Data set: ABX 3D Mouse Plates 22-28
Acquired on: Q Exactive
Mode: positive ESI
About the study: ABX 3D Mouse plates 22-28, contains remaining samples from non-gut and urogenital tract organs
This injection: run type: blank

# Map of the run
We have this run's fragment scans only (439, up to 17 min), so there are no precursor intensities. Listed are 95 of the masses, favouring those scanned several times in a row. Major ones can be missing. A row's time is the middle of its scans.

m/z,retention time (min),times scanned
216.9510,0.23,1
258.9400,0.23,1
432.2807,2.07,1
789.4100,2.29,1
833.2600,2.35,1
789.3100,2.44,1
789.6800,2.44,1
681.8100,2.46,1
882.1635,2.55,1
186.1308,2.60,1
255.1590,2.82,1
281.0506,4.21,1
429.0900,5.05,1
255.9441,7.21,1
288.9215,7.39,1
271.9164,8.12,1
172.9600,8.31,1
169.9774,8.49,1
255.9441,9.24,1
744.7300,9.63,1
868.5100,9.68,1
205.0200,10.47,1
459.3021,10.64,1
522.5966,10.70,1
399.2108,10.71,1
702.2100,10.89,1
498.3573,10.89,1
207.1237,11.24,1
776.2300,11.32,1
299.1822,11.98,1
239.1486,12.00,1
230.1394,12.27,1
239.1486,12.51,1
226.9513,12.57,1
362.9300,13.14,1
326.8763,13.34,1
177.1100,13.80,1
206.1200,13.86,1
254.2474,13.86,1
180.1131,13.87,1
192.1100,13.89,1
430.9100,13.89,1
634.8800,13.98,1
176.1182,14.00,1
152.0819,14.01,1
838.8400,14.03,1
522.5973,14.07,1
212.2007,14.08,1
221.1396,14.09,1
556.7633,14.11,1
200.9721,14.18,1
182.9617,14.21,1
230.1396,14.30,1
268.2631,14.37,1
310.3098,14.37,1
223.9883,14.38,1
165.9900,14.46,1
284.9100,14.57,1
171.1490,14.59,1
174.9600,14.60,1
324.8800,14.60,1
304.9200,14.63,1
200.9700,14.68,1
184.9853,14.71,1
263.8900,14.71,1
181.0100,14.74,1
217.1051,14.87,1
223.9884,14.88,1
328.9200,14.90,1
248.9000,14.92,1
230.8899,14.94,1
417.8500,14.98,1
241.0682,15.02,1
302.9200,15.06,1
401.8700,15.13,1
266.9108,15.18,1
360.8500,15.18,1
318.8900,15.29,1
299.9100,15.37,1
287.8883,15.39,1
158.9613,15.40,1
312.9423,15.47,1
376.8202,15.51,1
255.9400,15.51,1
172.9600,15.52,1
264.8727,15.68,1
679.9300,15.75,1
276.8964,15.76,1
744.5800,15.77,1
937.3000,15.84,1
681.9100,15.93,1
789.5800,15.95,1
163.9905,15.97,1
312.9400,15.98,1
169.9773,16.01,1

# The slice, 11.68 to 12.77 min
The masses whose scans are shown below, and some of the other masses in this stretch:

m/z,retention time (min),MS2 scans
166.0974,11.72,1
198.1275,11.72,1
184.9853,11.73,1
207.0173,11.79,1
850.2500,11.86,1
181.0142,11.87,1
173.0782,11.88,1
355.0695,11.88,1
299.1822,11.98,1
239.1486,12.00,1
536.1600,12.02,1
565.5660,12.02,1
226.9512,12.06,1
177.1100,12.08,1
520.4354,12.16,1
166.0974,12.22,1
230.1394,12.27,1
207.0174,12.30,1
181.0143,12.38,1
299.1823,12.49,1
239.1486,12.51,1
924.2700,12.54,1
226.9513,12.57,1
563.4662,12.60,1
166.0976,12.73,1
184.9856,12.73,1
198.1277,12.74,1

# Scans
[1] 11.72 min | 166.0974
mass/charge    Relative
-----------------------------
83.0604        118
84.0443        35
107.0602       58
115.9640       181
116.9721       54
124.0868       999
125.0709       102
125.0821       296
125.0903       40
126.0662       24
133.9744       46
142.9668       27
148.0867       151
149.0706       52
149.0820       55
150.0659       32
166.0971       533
Precursor loses H2O to 148.0867, C2H2O to 124.0868. Ion C8H12N3O+, likely [M+H]+ of C8H11N3O; structure open. Confidence 0.87.
Structure candidates for C8H11N3O [M+H]+, most likely first: N-(2,5-dimethylpyrimidin-4-yl)acetamide, CC(=O)Nc1nc(C)ncc1C (in silico) (9%) | CC(=O)Nc1cnc(C)nc1C (in silico) (4%) | CC(=O)Nc1nc(C)cnc1C (in silico) (4%) | something else (83%)

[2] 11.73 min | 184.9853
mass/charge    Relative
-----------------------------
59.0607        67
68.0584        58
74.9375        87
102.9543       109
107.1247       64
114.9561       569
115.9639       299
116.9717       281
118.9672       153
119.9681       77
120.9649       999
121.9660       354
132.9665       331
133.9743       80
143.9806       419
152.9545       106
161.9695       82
Reads as inorganic or metal-containing ion. Confidence 0.80.

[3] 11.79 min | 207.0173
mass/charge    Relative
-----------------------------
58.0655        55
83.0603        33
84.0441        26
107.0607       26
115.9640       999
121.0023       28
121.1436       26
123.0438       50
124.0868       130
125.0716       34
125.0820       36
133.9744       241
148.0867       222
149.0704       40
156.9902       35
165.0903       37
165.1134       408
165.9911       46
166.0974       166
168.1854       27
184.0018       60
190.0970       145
Reads as inorganic or metal-containing ion. This scan alone may not settle the call. Confidence 0.78.

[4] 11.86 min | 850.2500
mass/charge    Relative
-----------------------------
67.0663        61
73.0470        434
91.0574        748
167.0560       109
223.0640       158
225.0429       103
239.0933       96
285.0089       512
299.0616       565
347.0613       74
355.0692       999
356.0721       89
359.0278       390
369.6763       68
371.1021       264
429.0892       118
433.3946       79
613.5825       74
Reads as siloxane background ion. Confidence 0.95.

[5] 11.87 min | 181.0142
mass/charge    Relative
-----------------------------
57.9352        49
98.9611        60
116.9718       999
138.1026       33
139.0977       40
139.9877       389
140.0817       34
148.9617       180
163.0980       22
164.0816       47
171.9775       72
Reads as inorganic or metal-containing ion. Confidence 0.80.

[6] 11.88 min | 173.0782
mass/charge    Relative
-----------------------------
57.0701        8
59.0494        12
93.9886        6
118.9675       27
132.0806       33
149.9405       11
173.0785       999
Reads as inorganic or metal-containing ion. This scan alone may not settle the call. Confidence 0.78.

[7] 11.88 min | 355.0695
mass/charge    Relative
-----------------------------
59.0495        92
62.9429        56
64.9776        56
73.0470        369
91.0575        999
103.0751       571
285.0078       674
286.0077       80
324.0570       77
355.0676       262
Reads as siloxane background ion. Confidence 0.95.

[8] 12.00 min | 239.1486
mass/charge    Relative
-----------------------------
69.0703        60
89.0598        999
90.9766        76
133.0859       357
Peaks explained: 133.0859 C6H13O3+, 89.0598 C4H9O2+, 69.0703 C5H9+. Tentatively pentaethylene glycol, OCCOCCOCCOCCOCCO (C10H22O6, [M+H]+). Confidence 0.59.
Structure candidates for C10H22O6 [M+H]+, most likely first: pentaethylene glycol, OCCOCCOCCOCCOCCO (59%) | something else (41%)

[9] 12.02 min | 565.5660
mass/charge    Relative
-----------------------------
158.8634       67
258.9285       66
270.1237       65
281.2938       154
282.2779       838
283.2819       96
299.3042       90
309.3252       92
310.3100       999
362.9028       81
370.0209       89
Tentatively N-[2-(hexadecanoylamino)ethyl]octadecanamide, CCCCCCCCCCCCCCCCCC(=O)NCCNC(=O)CCCCCCCCCCCCCCC or a related isomer (C36H72N2O2, [M+H]+). Confidence 0.52.
Structure candidates for C36H72N2O2 [M+H]+, most likely first: N-[2-(hexadecanoylamino)ethyl]octadecanamide, CCCCCCCCCCCCCCCCCC(=O)NCCNC(=O)CCCCCCCCCCCCCCC (43%) | something else (57%)

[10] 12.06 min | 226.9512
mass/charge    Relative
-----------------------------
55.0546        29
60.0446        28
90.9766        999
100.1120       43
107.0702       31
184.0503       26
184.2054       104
Reads as salt cluster ion. This scan alone may not settle the call. Confidence 0.95.

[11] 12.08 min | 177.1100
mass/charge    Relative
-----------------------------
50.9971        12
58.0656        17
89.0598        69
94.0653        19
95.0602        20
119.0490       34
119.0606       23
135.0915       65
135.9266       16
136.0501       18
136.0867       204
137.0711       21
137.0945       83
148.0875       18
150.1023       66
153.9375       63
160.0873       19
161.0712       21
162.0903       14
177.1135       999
By mass alone: 95.0602 C5H7N2+, 94.0653 C6H8N+, 58.0656 C3H8N+. No confident formula. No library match.

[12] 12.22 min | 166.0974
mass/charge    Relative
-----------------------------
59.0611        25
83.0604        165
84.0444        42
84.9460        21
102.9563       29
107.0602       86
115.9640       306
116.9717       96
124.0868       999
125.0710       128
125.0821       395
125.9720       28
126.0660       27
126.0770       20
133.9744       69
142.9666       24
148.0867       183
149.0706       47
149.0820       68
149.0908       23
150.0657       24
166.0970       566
Precursor loses H2O to 148.0867, C2H2O to 124.0868. Ion C8H12N3O+, likely [M+H]+ of C8H11N3O; structure open. This scan alone may not settle the call. Confidence 0.75.

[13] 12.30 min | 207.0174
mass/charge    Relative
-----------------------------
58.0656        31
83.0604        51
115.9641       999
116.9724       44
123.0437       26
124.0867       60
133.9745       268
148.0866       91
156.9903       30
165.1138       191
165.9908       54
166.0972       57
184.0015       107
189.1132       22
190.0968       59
Reads as inorganic or metal-containing ion. This scan alone may not settle the call. Confidence 0.78.

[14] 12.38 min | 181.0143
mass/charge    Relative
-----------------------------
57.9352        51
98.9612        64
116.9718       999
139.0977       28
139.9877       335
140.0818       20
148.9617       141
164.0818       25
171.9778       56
Reads as inorganic or metal-containing ion. Confidence 0.80.

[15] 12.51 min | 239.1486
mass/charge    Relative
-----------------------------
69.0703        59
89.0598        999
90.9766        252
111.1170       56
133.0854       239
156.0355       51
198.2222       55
Likely pentaethylene glycol, OCCOCCOCCOCCOCCO or a close isomer (C10H22O6, [M+H]+). Confidence 0.81. Class: Organooxygen compounds.
Structure candidates for C10H22O6 [M+H]+, most likely first: pentaethylene glycol, OCCOCCOCCOCCOCCO (44%) | something else (56%)

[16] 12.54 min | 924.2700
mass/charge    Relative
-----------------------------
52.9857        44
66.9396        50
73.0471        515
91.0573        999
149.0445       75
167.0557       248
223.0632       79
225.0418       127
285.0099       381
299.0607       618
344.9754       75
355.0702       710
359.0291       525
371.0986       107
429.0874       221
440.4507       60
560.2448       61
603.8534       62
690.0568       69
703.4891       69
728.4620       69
Reads as siloxane background ion. Confidence 0.95.

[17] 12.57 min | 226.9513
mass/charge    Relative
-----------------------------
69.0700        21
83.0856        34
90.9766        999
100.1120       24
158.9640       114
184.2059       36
Reads as salt cluster ion. Confidence 0.97.

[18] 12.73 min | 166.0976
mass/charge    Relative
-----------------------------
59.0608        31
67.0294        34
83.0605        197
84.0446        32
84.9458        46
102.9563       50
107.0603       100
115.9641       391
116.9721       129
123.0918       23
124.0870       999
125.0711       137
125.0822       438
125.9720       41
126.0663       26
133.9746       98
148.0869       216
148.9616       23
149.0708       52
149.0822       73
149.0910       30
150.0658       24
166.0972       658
Precursor loses H2O to 148.0869, C2H2O to 124.0870. Ion C8H12N3O+, likely [M+H]+ of C8H11N3O; structure open. This scan alone may not settle the call. Confidence 0.88.

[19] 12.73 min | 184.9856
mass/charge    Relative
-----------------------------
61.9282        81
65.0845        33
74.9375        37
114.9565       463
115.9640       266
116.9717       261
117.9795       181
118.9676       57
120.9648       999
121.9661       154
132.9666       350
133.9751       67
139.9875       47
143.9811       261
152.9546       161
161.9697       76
Reads as inorganic or metal-containing ion. Confidence 0.80.

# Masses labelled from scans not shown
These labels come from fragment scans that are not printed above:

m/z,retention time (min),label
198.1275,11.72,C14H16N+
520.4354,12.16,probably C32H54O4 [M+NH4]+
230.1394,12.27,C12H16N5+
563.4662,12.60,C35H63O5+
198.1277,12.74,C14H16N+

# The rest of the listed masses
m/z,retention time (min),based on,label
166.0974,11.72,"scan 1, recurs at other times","probably C8H11N3O [M+H]+ (perhaps background, or a peak's tail)"
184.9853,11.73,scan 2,probably an inorganic or metal-containing ion
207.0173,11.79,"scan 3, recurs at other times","probably an inorganic or metal-containing ion (perhaps background, or a peak's tail)"
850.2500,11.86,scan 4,probably a siloxane background ion
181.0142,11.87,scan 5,probably an inorganic or metal-containing ion
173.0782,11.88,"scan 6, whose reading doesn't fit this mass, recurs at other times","unknown (perhaps background, or a peak's tail)"
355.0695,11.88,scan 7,probably a siloxane background ion
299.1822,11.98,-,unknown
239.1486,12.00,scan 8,"tentatively pentaethylene glycol, C10H22O6 [M+H]+, usually a lab contaminant"
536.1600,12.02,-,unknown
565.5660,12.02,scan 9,"tentatively N-[2-(hexadecanoylamino)ethyl]octadecanamide or an isomer, C36H72N2O2 [M+H]+, usually a lab contaminant"
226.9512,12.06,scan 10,probably a salt cluster ion
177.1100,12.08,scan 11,unknown
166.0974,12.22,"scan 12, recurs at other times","probably C8H11N3O [M+H]+ (perhaps background, or a peak's tail)"
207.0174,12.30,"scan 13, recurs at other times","probably an inorganic or metal-containing ion (perhaps background, or a peak's tail)"
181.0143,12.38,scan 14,probably an inorganic or metal-containing ion
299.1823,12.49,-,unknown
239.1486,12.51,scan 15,"likely pentaethylene glycol or an isomer, C10H22O6 [M+H]+, usually a lab contaminant"
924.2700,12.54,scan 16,probably a siloxane background ion
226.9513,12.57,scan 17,probably a salt cluster ion
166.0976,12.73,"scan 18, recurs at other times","probably C8H11N3O [M+H]+ (perhaps background, or a peak's tail)"
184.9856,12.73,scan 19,probably an inorganic or metal-containing ion